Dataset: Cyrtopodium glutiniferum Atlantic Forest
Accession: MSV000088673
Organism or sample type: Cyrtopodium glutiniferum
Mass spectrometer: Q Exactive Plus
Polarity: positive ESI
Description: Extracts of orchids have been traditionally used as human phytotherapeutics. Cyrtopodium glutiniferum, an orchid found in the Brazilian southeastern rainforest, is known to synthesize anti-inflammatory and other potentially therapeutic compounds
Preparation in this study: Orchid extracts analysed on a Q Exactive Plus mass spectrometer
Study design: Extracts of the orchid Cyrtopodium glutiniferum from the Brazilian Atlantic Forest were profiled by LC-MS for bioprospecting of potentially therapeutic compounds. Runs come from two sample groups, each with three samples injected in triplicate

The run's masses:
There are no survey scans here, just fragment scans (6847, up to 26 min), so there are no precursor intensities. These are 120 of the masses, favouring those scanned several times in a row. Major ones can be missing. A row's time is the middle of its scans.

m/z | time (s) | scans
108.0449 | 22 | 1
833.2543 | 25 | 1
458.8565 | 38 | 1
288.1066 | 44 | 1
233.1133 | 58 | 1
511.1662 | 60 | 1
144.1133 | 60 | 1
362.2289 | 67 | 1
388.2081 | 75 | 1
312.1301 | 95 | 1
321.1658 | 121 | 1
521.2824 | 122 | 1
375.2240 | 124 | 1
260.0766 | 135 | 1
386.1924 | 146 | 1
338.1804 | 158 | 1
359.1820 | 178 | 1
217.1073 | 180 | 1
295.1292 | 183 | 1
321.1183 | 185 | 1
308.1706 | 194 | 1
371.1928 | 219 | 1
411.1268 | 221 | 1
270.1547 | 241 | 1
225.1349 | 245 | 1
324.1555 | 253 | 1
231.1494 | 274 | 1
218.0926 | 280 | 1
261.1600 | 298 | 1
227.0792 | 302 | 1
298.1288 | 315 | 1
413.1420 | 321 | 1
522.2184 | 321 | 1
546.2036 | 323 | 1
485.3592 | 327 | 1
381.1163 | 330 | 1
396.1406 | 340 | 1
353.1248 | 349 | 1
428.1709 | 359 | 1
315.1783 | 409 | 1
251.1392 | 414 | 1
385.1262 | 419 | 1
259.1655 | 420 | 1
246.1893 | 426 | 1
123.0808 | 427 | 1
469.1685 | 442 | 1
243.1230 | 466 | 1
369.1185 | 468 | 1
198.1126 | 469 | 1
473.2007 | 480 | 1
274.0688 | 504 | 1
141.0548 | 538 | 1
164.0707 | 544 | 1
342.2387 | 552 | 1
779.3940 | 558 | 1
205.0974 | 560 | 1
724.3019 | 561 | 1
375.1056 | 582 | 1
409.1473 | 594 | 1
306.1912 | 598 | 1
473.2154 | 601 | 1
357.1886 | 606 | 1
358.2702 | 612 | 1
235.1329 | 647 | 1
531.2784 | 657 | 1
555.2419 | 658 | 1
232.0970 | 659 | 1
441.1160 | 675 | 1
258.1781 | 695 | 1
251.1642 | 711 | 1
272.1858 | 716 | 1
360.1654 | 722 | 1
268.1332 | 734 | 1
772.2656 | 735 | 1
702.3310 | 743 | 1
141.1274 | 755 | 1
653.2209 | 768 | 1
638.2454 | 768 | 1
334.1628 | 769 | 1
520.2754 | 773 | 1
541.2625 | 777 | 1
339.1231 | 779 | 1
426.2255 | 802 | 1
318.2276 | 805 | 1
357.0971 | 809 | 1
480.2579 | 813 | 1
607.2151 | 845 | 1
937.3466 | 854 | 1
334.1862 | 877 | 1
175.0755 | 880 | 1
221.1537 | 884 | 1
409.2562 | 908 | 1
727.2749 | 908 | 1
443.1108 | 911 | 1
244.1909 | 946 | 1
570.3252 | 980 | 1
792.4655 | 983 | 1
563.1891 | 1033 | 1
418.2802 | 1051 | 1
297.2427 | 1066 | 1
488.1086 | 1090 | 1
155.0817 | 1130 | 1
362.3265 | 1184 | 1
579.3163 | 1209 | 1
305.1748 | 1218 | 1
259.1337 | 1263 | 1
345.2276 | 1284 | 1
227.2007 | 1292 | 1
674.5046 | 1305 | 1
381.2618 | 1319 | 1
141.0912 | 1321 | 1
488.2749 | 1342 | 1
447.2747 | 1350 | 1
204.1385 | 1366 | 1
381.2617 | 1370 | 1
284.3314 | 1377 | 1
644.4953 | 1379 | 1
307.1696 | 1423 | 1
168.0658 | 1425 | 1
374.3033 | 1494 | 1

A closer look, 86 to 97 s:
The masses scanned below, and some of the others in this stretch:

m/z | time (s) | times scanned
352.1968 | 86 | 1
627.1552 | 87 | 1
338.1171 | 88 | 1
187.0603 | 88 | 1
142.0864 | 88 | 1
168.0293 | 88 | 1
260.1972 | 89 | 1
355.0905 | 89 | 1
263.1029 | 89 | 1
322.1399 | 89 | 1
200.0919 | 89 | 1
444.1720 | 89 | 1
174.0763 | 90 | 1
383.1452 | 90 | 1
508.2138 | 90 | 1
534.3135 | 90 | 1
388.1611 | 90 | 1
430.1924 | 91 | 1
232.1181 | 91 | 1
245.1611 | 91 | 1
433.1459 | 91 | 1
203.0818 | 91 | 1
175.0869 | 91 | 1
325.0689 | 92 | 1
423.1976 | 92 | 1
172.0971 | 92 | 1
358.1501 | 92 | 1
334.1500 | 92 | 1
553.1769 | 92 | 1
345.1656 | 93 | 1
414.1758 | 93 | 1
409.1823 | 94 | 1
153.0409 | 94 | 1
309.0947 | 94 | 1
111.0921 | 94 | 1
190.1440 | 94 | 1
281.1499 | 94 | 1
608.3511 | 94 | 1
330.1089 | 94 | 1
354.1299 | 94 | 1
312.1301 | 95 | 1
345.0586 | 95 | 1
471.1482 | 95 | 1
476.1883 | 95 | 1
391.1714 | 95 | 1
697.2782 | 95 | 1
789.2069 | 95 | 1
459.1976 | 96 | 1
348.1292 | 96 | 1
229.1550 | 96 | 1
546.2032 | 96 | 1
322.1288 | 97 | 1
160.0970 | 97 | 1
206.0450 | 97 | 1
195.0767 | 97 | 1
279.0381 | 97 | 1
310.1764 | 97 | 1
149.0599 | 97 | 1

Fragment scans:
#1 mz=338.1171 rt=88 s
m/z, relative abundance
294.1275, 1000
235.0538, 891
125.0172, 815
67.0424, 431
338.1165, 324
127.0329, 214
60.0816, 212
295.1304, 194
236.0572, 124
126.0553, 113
Precursor loses CO2 to 294.1275. Low-mass fragments fit 126.0553 C6H8NO2+.

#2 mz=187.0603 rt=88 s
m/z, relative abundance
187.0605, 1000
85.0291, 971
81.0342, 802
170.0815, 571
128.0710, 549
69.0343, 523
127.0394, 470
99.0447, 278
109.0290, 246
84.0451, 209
Composition C8H11O5+; not identified further. May be an in-source fragment. Estimated probability 0.99.
Annotated peaks:
m/z 69.0343 C4H5O+
m/z 81.0342 C5H5O+
m/z 85.0291 C4H5O2+
m/z 99.0447 C5H7O2+
m/z 109.0290 C6H5O2+
m/z 127.0394 C6H7O3+
m/z 187.0605 C8H11O5+ (precursor)

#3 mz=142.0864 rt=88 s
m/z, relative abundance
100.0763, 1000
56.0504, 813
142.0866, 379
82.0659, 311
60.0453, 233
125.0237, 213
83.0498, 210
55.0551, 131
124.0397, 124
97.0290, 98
Composition C7H12NO2+; not identified further. Estimated probability 1.00.
Annotated peaks:
m/z 55.0551 C4H7+
m/z 56.0504 C3H6N+
m/z 60.0453 C2H6NO+
m/z 82.0659 C5H8N+
m/z 83.0498 C5H7O+
m/z 97.0290 C5H5O2+
m/z 100.0763 C5H10NO+
m/z 142.0866 C7H12NO2+ (precursor)

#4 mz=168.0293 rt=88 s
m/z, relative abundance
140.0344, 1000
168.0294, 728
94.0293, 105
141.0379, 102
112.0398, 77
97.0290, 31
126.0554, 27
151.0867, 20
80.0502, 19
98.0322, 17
Composition C7H6NO4+; not identified further. Estimated probability 1.00. Likely class: Pyridines and derivatives.
Annotated peaks:
m/z 94.0293 C5H4NO+
m/z 112.0398 C5H6NO2+
m/z 140.0344 C6H6NO3+
m/z 168.0294 C7H6NO4+ (precursor)

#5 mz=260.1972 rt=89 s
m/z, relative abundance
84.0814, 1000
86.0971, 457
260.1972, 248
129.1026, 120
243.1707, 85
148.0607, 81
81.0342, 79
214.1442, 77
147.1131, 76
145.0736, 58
Tentatively H-Lys-Leu-OH, CC(C)CC(NC(=O)C(N)CCCCN)C(=O)O or a related isomer (C12H25N3O3, [M+H]+). Estimated probability 0.54.
Annotated peaks:
m/z 81.0342 C5H5O+
m/z 84.0814 C5H10N+
m/z 86.0971 C5H12N+
m/z 129.1026 C6H13N2O+
m/z 147.1131 C6H15N2O2+
m/z 214.1442 C11H20NO3+
m/z 243.1707 C12H23N2O3+
m/z 260.1972 C12H26N3O3+ (precursor)

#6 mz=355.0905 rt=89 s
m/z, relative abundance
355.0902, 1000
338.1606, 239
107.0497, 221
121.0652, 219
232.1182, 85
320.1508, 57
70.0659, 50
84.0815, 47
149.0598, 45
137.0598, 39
Low-mass fragments fit 121.0652 C8H9O+, 107.0497 C7H7O+, 84.0815 C5H10N+, 70.0659 C4H8N+.

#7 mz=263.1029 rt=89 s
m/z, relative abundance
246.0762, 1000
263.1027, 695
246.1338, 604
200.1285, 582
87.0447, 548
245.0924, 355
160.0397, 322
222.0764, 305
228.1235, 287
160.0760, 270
Composition C13H15N2O4+; not identified further. Estimated probability 0.98.
Annotated peaks:
m/z 87.0447 C4H7O2+
m/z 160.0397 C9H6NO2+
m/z 160.0760 C10H10NO+
m/z 222.0764 C11H12NO4+
m/z 245.0924 C13H13N2O3+
m/z 246.0762 C13H12NO4+
m/z 263.1027 C13H15N2O4+ (precursor)

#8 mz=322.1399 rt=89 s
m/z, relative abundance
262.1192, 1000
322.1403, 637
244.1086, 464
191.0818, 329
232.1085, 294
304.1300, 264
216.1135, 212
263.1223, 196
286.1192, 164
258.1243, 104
Ion C15H20N3O5+, likely [M+H]+ of C15H19N3O5; structure open. Estimated probability 0.96.
Annotated peaks:
m/z 191.0818 C10H11N2O2+
m/z 216.1135 C12H14N3O+
m/z 232.1085 C12H14N3O2+
m/z 244.1086 C13H14N3O2+
m/z 258.1243 C14H16N3O2+
m/z 262.1192 C13H16N3O3+
m/z 286.1192 C15H16N3O3+
m/z 304.1300 C15H18N3O4+
m/z 322.1403 C15H20N3O5+ (precursor)

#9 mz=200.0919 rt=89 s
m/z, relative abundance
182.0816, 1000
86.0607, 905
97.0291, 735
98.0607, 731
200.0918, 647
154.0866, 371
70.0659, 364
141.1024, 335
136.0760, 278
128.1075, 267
Composition C9H14NO4+; not identified further. Estimated probability 1.00.
Annotated peaks:
m/z 70.0659 C4H8N+
m/z 86.0607 C4H8NO+
m/z 97.0291 C5H5O2+
m/z 98.0607 C5H8NO+
m/z 128.1075 C7H14NO+
m/z 136.0760 C8H10NO+
m/z 154.0866 C8H12NO2+
m/z 182.0816 C9H12NO3+
m/z 200.0918 C9H14NO4+ (precursor)
Ranked candidates for C9H13NO4 [M+H]+:
10% 4-[[(E)-4-oxopent-2-enoyl]amino]butanoic acid, CC(=O)C=CC(=O)NCCCC(=O)O
90% other

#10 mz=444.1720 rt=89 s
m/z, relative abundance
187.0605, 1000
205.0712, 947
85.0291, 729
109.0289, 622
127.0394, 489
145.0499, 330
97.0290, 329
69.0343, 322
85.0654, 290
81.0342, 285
Ion C16H30NO13+, likely [M+NH4]+ of C16H26O13; structure open. Estimated probability 0.98.
Annotated peaks:
m/z 69.0343 C4H5O+
m/z 81.0342 C5H5O+
m/z 85.0291 C4H5O2+
m/z 85.0654 C5H9O+
m/z 97.0290 C5H5O2+
m/z 109.0289 C6H5O2+
m/z 127.0394 C6H7O3+
m/z 145.0499 C6H9O4+
m/z 187.0605 C8H11O5+
m/z 205.0712 C8H13O6+
Ranked candidates for C16H26O13 [M+NH4]+:
10% CC(=O)OCC1OC(OC2OC(COC(C)=O)C(O)C(O)C2O)C(O)C(O)C1O
5% CC(=O)OCC1OC(OC2C(COC(C)=O)OC(O)C(O)C2O)C(O)C(O)C1O
4% 6',6''-diacetyl-beta-sophorose, CC(=O)OCC1OC(OC2C(O)OC(COC(C)=O)C(O)C2O)C(O)C(O)C1O
81% other

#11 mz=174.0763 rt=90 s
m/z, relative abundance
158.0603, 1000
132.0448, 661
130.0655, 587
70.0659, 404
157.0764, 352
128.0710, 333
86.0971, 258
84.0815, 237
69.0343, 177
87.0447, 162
Ion C7H12NO4+, likely [M+H]+ of C7H11NO4; structure open. Some main peaks are unassigned, so the spectrum may be mixed.

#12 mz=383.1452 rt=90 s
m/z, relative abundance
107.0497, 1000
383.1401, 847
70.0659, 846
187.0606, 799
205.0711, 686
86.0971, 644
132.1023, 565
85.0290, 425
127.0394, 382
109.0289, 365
Candidate ion formulas, none certain: C17H23N2O8+ 0.86. The first would be C17H22N2O8 as [M+H]+. Assuming C17H23N2O8+: peaks explained: 205.0711 C8H13O6+, 187.0606 C8H11O5+, 132.1023 C6H14NO2+, 127.0394 C6H7O3+, 109.0289 C6H5O2+, 107.0497 C7H7O+, 86.0971 C5H12N+, 85.0290 C4H5O2+, 70.0659 C4H8N+.

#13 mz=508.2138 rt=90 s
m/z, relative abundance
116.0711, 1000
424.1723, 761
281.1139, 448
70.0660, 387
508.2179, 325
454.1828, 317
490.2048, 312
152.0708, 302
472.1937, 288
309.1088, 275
Ion C20H34N3O12+, likely [M+H]+ of C20H33N3O12; structure open. Estimated probability 0.82.
Annotated peaks:
m/z 70.0660 C4H8N+
m/z 116.0711 C5H10NO2+
m/z 152.0708 C8H10NO2+
m/z 281.1139 C13H17N2O5+
m/z 424.1723 C19H26N3O8+
m/z 454.1828 C20H28N3O9+
m/z 472.1937 C20H30N3O10+
m/z 490.2048 C20H32N3O11+
m/z 508.2179 C20H34N3O12+ (precursor)
Ranked candidates for C20H33N3O12 [M+H]+:
5% CC(O)C(NCC(=O)C(O)C(O)C(O)CO)C(=O)NC(CCC(=O)O)C(=O)N1CCCC1C(=O)O (in silico)
5% CC(O)C(NC(=O)C(CCC(=O)O)NCC(=O)C(O)C(O)C(O)CO)C(=O)N1CCCC1C(=O)O (in silico)
90% other

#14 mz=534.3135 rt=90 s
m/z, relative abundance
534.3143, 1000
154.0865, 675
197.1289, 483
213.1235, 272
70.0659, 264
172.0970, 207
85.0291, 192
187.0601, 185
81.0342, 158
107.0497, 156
Low-mass fragments fit 172.0970 C8H14NO3+, 154.0865 C8H12NO2+, 107.0497 C7H7O+, 85.0291 C4H5O2+, 81.0342 C5H5O+, 70.0659 C4H8N+.

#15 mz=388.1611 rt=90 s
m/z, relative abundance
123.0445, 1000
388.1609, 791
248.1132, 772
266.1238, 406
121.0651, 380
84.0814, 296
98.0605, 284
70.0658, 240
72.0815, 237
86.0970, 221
Ion formula probably C17H26NO9+. Estimated probability 0.71.
Annotated peaks:
m/z 70.0658 C4H8N+
m/z 72.0815 C4H10N+
m/z 84.0814 C5H10N+
m/z 86.0970 C5H12N+
m/z 98.0605 C5H8NO+
m/z 121.0651 C8H9O+
m/z 123.0445 C7H7O2+
m/z 248.1132 C10H18NO6+
m/z 266.1238 C10H20NO7+
m/z 388.1609 C17H26NO9+ (precursor)

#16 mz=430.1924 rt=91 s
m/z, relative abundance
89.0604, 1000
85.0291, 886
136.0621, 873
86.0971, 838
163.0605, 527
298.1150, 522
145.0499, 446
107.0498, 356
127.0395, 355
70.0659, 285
Composition C16H32NO12+; not identified further. Estimated probability 0.99.
Annotated peaks:
m/z 85.0291 C4H5O2+
m/z 89.0604 C4H9O2+
m/z 107.0498 C7H7O+
m/z 127.0395 C6H7O3+
m/z 145.0499 C6H9O4+
m/z 163.0605 C6H11O5+
m/z 298.1150 C10H20NO9+

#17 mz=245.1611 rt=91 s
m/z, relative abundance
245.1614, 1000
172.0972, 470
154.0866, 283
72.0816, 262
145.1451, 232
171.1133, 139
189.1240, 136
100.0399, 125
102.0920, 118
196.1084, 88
Ion C10H21N4O3+, likely [M+H]+ of C10H20N4O3; structure open. Estimated probability 0.94.
Annotated peaks:
m/z 72.0816 C4H10N+
m/z 100.0399 C4H6NO2+
m/z 102.0920 C5H12NO+
m/z 145.1451 C6H17N4+
m/z 154.0866 C8H12NO2+
m/z 171.1133 C8H15N2O2+
m/z 172.0972 C8H14NO3+
m/z 189.1240 C8H17N2O3+
m/z 196.1084 C9H14N3O2+
m/z 245.1614 C10H21N4O3+ (precursor)

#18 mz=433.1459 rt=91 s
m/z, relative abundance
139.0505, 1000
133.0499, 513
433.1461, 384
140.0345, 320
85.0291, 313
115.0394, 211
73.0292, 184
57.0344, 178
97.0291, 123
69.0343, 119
Ion formula probably C17H25N2O11+. Estimated probability 0.65.
Annotated peaks:
m/z 57.0344 C3H5O+
m/z 69.0343 C4H5O+
m/z 73.0292 C3H5O2+
m/z 85.0291 C4H5O2+
m/z 97.0291 C5H5O2+
m/z 115.0394 C5H7O3+
m/z 133.0499 C5H9O4+
m/z 139.0505 C6H7N2O2+
m/z 140.0345 C6H6NO3+
m/z 433.1461 C17H25N2O11+ (precursor)

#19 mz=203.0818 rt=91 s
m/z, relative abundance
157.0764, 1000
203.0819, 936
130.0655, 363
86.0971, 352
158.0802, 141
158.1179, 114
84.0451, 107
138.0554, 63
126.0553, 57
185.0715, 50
Composition C11H11N2O2+; not identified further. Estimated probability 1.00.
Annotated peaks:
m/z 84.0451 C4H6NO+
m/z 126.0553 C6H8NO2+
m/z 130.0655 C9H8N+
m/z 138.0554 C7H8NO2+
m/z 157.0764 C10H9N2+
m/z 185.0715 C11H9N2O+
m/z 203.0819 C11H11N2O2+ (precursor)
Ranked candidates for C11H10N2O2 [M+H]+:
7% Imino-tryptophan, N=C(Cc1c[nH]c2ccccc12)C(=O)O
4% 1,2,3,6-tetrahydropyrrolo[3,2-e]indole-2-carboxylic acid, O=C(O)C1Cc2c(ccc3[nH]ccc23)N1
89% other

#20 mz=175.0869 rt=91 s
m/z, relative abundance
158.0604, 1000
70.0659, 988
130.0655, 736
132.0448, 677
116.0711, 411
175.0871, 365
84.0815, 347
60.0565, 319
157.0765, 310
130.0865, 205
Ion formula probably C10H11N2O+. Estimated probability 0.79.
Annotated peaks:
m/z 70.0659 C4H8N+
m/z 130.0655 C9H8N+
m/z 132.0448 C8H6NO+
m/z 157.0765 C10H9N2+
m/z 158.0604 C10H8NO+
m/z 175.0871 C10H11N2O+ (precursor)

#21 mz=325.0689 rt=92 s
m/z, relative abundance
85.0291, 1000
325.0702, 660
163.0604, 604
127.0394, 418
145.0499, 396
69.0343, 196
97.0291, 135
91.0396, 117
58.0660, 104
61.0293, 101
Low-mass fragments fit 145.0499 C6H9O4+, 127.0394 C6H7O3+, 97.0291 C5H5O2+, 91.0396 C3H7O3+, 85.0291 C4H5O2+.

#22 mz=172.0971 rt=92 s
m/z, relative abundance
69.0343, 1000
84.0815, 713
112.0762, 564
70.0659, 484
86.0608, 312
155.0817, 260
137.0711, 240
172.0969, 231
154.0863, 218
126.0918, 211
Composition C8H14NO3+; not identified further. Estimated probability 0.99.
Annotated peaks:
m/z 69.0343 C4H5O+
m/z 70.0659 C4H8N+
m/z 84.0815 C5H10N+
m/z 86.0608 C4H8NO+
m/z 112.0762 C6H10NO+
m/z 126.0918 C7H12NO+
m/z 154.0863 C8H12NO2+
m/z 172.0969 C8H14NO3+ (precursor)

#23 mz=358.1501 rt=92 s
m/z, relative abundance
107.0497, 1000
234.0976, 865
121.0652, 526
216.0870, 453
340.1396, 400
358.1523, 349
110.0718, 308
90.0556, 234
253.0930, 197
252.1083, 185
Composition C16H24NO8+; not identified further. Estimated probability 0.99.
Annotated peaks:
m/z 90.0556 C3H8NO2+
m/z 107.0497 C7H7O+
m/z 121.0652 C8H9O+
m/z 216.0870 C9H14NO5+
m/z 234.0976 C9H16NO6+
m/z 252.1083 C9H18NO7+
m/z 253.0930 C9H17O8+
m/z 340.1396 C16H22NO7+
m/z 358.1523 C16H24NO8+ (precursor)

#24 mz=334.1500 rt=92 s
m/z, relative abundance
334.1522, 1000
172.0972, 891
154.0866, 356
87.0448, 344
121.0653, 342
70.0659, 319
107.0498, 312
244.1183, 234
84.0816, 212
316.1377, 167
Composition C14H24NO8+; not identified further. Estimated probability 0.97.
Annotated peaks:
m/z 70.0659 C4H8N+
m/z 84.0816 C5H10N+
m/z 87.0448 C4H7O2+
m/z 107.0498 C7H7O+
m/z 121.0653 C8H9O+
m/z 154.0866 C8H12NO2+
m/z 172.0972 C8H14NO3+
m/z 244.1183 C11H18NO5+
m/z 334.1522 C14H24NO8+ (precursor)

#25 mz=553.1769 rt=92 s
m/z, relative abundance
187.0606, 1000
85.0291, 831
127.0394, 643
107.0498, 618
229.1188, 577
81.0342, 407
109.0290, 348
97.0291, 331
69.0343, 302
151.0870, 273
Composition C22H33O16+; not identified further. Estimated probability 0.97.
Annotated peaks:
m/z 69.0343 C4H5O+
m/z 81.0342 C5H5O+
m/z 85.0291 C4H5O2+
m/z 97.0291 C5H5O2+
m/z 107.0498 C7H7O+
m/z 109.0290 C6H5O2+
m/z 127.0394 C6H7O3+
m/z 187.0606 C8H11O5+

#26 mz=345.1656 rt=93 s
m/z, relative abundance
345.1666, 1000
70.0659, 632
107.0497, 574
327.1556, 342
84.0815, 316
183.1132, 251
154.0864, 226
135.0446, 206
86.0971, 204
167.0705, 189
Ion formula probably C15H25N2O7+. Estimated probability 0.79.
Annotated peaks:
m/z 70.0659 C4H8N+
m/z 84.0815 C5H10N+
m/z 86.0971 C5H12N+
m/z 107.0497 C7H7O+
m/z 135.0446 C8H7O2+
m/z 154.0864 C8H12NO2+
m/z 167.0705 C9H11O3+
m/z 183.1132 C9H15N2O2+
m/z 327.1556 C15H23N2O6+
m/z 345.1666 C15H25N2O7+ (precursor)

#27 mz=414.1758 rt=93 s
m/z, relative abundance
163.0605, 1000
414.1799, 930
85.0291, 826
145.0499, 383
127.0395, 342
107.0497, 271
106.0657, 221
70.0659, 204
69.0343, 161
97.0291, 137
Candidate ion formulas, none certain: C19H28NO9+ 0.85. Assuming C19H28NO9+: peaks explained: 163.0605 C6H11O5+, 145.0499 C6H9O4+, 127.0395 C6H7O3+, 107.0497 C7H7O+, 106.0657 C7H8N+, 97.0291 C5H5O2+, 85.0291 C4H5O2+, 70.0659 C4H8N+, 69.0343 C4H5O+.

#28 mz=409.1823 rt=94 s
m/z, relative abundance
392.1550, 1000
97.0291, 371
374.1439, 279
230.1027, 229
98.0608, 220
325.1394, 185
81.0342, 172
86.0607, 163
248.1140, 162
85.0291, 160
Ion formula probably C16H29N2O10+. Estimated probability 0.72.
Annotated peaks:
m/z 81.0342 C5H5O+
m/z 85.0291 C4H5O2+
m/z 86.0607 C4H8NO+
m/z 97.0291 C5H5O2+
m/z 98.0608 C5H8NO+
m/z 230.1027 C10H16NO5+
m/z 248.1140 C10H18NO6+
Ranked candidates for C16H25NO10 [M+NH4]+:
14% Proacaciberin, C=C(C)C(C#N)OC1OC(COC2OCC(O)C(O)C2O)C(O)C(O)C1O
86% other

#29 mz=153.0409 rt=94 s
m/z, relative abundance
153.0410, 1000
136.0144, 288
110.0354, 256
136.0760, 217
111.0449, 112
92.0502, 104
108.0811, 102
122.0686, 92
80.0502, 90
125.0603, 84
Ion C5H5N4O2+, likely [M+H]+ of C5H4N4O2; structure open.

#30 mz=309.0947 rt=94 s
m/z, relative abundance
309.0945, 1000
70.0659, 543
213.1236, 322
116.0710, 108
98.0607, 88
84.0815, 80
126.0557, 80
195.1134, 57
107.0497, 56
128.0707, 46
Low-mass fragments fit 128.0707 C6H10NO2+, 126.0557 C6H8NO2+, 116.0710 C5H10NO2+, 107.0497 C7H7O+, 98.0607 C5H8NO+, 84.0815 C5H10N+, 70.0659 C4H8N+.

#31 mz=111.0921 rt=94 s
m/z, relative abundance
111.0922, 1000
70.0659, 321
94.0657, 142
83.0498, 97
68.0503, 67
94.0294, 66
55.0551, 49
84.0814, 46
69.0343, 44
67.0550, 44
Composition C6H11N2+; not identified further. Estimated probability 0.98.
Annotated peaks:
m/z 55.0551 C4H7+
m/z 67.0550 C5H7+
m/z 68.0503 C4H6N+
m/z 70.0659 C4H8N+
m/z 84.0814 C5H10N+
m/z 94.0657 C6H8N+
m/z 111.0922 C6H11N2+ (precursor)

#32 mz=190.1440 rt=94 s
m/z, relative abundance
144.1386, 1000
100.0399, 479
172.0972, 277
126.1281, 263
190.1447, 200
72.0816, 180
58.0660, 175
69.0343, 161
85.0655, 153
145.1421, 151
Ion C9H20NO3+, likely [M+H]+ of C9H19NO3; structure open. Estimated probability 0.96. Likely class: Carboxylic acids and derivatives.
Annotated peaks:
m/z 58.0660 C3H8N+
m/z 69.0343 C4H5O+
m/z 72.0816 C4H10N+
m/z 85.0655 C5H9O+
m/z 100.0399 C4H6NO2+
m/z 126.1281 C8H16N+
m/z 144.1386 C8H18NO+
m/z 190.1447 C9H20NO3+ (precursor)
Ranked candidates for C9H19NO3 [M+H]+:
10% CCC(C)C(NC(C)CO)C(=O)O
90% other

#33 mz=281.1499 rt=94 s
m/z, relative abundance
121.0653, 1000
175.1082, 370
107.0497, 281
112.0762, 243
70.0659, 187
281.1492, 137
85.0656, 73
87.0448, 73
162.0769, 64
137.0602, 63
Ion C14H21N2O4+, likely [M+H]+ of C14H20N2O4; structure open. Estimated probability 0.97.
Annotated peaks:
m/z 70.0659 C4H8N+
m/z 85.0656 C5H9O+
m/z 87.0448 C4H7O2+
m/z 107.0497 C7H7O+
m/z 112.0762 C6H10NO+
m/z 121.0653 C8H9O+
m/z 137.0602 C8H9O2+
m/z 162.0769 C6H12NO4+
m/z 175.1082 C7H15N2O3+
m/z 281.1492 C14H21N2O4+ (precursor)

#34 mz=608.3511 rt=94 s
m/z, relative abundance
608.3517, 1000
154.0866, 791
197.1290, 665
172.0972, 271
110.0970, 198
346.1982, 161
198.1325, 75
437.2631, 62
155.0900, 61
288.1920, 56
Low-mass fragments fit 172.0972 C8H14NO3+, 154.0866 C8H12NO2+, 110.0970 C7H12N+.

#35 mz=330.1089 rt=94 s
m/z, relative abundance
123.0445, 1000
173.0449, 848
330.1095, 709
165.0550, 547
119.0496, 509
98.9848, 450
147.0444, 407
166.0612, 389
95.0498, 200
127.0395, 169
Candidate ion formulas, none certain: C16H16N3O5+ 0.63. The first would be C16H15N3O5 as [M+H]+. Assuming C16H16N3O5+: fragments: 173.0449 C7H9O5+, 166.0612 C7H8N3O2+, 165.0550 C9H9O3+, 147.0444 C9H7O2+, 127.0395 C6H7O3+, 123.0445 C7H7O2+, 119.0496 C8H7O+, 95.0498 C6H7O+.

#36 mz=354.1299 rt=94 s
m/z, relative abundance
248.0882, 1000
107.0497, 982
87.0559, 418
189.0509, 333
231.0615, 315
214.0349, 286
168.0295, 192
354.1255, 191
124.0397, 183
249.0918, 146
Ion C15H20N3O7+, likely [M+H]+ of C15H19N3O7; structure open. Estimated probability 0.99.
Annotated peaks:
m/z 87.0559 C3H7N2O+
m/z 107.0497 C7H7O+
m/z 124.0397 C6H6NO2+
m/z 168.0295 C7H6NO4+
m/z 189.0509 C6H9N2O5+
m/z 214.0349 C8H8NO6+
m/z 231.0615 C8H11N2O6+
m/z 248.0882 C8H14N3O6+

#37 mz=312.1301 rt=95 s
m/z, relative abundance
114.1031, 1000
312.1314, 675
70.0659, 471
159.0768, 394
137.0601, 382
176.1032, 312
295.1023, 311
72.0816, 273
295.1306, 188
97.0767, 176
Low-mass fragments fit 159.0768 C6H11N2O3+, 114.1031 C5H12N3+, 97.0767 C5H9N2+.

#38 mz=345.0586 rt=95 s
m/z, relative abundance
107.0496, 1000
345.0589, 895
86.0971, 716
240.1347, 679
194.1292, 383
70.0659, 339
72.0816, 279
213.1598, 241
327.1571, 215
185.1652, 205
Low-mass fragments fit 107.0496 C7H7O+, 86.0971 C5H12N+.

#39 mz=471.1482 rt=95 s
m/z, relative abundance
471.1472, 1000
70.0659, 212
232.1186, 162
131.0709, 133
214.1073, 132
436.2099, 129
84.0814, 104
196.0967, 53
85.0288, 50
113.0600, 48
Low-mass fragments fit 131.0709 C6H11O3+, 113.0600 C6H9O2+, 85.0288 C4H5O2+, 84.0814 C5H10N+.

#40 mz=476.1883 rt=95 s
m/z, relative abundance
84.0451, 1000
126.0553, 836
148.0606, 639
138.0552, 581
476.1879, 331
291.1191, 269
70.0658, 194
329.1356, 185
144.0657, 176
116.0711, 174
[M+H]+ of C19H29N3O11; probably (anNAM)-Ae, CC(=O)NC1C2OCC(O2)C(O)C1OC(C)C(=O)NC(C)C(=O)NC(CCC(=O)O)C(=O)O or a near isomer. Estimated probability 0.90.
Annotated peaks:
m/z 70.0658 C4H8N+
m/z 84.0451 C4H6NO+
m/z 116.0711 C5H10NO2+
m/z 126.0553 C6H8NO2+
m/z 138.0552 C7H8NO2+
m/z 144.0657 C6H10NO3+
m/z 148.0606 C5H10NO4+
m/z 291.1191 C11H19N2O7+
m/z 329.1356 C14H21N2O7+
m/z 476.1879 C19H30N3O11+ (precursor)
Ranked candidates:
27% (anNAM)-Ae, CC(=O)NC1C2OCC(O2)C(O)C1OC(C)C(=O)NC(C)C(=O)NC(CCC(=O)O)C(=O)O as [M+H]+
16% CC(=O)NC1C(O)OC(CO)C(O)C1OC(C)C(=O)NC(C)C(=O)NC(CCC(=O)O)C(=O)O as [M+H-H2O]+
57% other

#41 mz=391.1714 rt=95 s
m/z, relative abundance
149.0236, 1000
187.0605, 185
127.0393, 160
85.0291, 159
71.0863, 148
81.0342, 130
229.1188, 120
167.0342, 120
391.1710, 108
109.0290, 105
Ion formula probably C16H27N2O9+. Another ion of the same compound would help confirm this. Estimated probability 0.68.
Annotated peaks:
m/z 71.0863 C5H11+
m/z 81.0342 C5H5O+
m/z 85.0291 C4H5O2+
m/z 109.0290 C6H5O2+
m/z 127.0393 C6H7O3+
m/z 149.0236 C8H5O3+
m/z 167.0342 C8H7O4+
m/z 187.0605 C8H11O5+
m/z 229.1188 C10H17N2O4+
m/z 391.1710 C16H27N2O9+ (precursor)

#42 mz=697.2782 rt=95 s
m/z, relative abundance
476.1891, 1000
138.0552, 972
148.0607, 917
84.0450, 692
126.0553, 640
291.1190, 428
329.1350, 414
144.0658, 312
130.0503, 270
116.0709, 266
Ion C27H45N4O17+, likely [M+H]+ of C27H44N4O17; structure open. Estimated probability 0.87.
Annotated peaks:
m/z 84.0450 C4H6NO+
m/z 116.0709 C5H10NO2+
m/z 126.0553 C6H8NO2+
m/z 130.0503 C5H8NO3+
m/z 138.0552 C7H8NO2+
m/z 144.0658 C6H10NO3+
m/z 148.0607 C5H10NO4+
m/z 329.1350 C14H21N2O7+
m/z 476.1891 C19H30N3O11+
Ranked candidates for C27H44N4O17 [M+H]+:
46% (NAG)(NAM)-Ae, CC(=O)NC1C(OC2C(CO)OC(O)C(NC(C)=O)C2OC(C)C(=O)NC(C)C(=O)NC(CCC(=O)O)C(=O)O)OC(CO)C(O)C1O
54% other

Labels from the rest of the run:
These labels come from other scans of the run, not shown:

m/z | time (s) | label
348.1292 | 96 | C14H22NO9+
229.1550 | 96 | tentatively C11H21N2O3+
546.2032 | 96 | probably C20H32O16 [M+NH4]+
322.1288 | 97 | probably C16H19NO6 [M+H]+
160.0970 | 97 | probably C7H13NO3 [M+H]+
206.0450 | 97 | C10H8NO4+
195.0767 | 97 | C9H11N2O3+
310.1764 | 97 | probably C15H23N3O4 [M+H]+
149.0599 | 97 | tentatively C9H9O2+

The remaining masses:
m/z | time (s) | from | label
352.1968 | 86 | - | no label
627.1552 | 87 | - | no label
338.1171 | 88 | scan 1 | no label
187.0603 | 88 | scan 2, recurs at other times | C8H11O5+ (perhaps background, or a peak's tail)
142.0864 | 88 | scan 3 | C7H12NO2+
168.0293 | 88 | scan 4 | C7H6NO4+
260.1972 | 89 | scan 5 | tentatively H-Lys-Leu-OH or an isomer, C12H25N3O3 [M+H]+
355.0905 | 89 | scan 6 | no label
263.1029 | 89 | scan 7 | C13H15N2O4+
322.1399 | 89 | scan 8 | probably C15H19N3O5 [M+H]+
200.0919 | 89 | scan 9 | C9H14NO4+
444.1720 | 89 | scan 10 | probably C16H26O13 [M+NH4]+
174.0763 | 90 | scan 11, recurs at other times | probably C7H11NO4 [M+H]+ (the spectrum may be mixed) (perhaps background, or a peak's tail)
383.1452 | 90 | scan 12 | no label
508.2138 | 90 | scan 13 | probably C20H33N3O12 [M+H]+
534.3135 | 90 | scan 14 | no label
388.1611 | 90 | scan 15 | tentatively C17H26NO9+
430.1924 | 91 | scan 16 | C16H32NO12+
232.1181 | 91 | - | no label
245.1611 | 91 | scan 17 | probably C10H20N4O3 [M+H]+
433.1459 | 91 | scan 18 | tentatively C17H25N2O11+
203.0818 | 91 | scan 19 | C11H11N2O2+
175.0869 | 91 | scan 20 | tentatively C10H11N2O+
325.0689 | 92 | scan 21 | no label
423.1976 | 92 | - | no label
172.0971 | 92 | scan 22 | C8H14NO3+
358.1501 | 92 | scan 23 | C16H24NO8+
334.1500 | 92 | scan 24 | C14H24NO8+
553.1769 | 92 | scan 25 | C22H33O16+
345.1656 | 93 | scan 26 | tentatively C15H25N2O7+
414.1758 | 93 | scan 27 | no label
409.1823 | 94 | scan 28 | tentatively C16H29N2O10+
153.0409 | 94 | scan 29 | probably C5H4N4O2 [M+H]+
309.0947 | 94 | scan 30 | no label
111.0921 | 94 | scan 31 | C6H11N2+
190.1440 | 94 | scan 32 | probably C9H19NO3 [M+H]+
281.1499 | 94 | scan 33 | probably C14H20N2O4 [M+H]+
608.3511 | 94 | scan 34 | no label
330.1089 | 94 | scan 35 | no label
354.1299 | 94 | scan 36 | probably C15H19N3O7 [M+H]+
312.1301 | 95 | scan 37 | no label
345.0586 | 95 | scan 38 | no label
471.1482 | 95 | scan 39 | no label
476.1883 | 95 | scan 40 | likely (anNAM)-Ae or an isomer, C19H29N3O11 [M+H]+
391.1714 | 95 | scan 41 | tentatively C16H27N2O9+
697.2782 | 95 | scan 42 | probably C27H44N4O17 [M+H]+
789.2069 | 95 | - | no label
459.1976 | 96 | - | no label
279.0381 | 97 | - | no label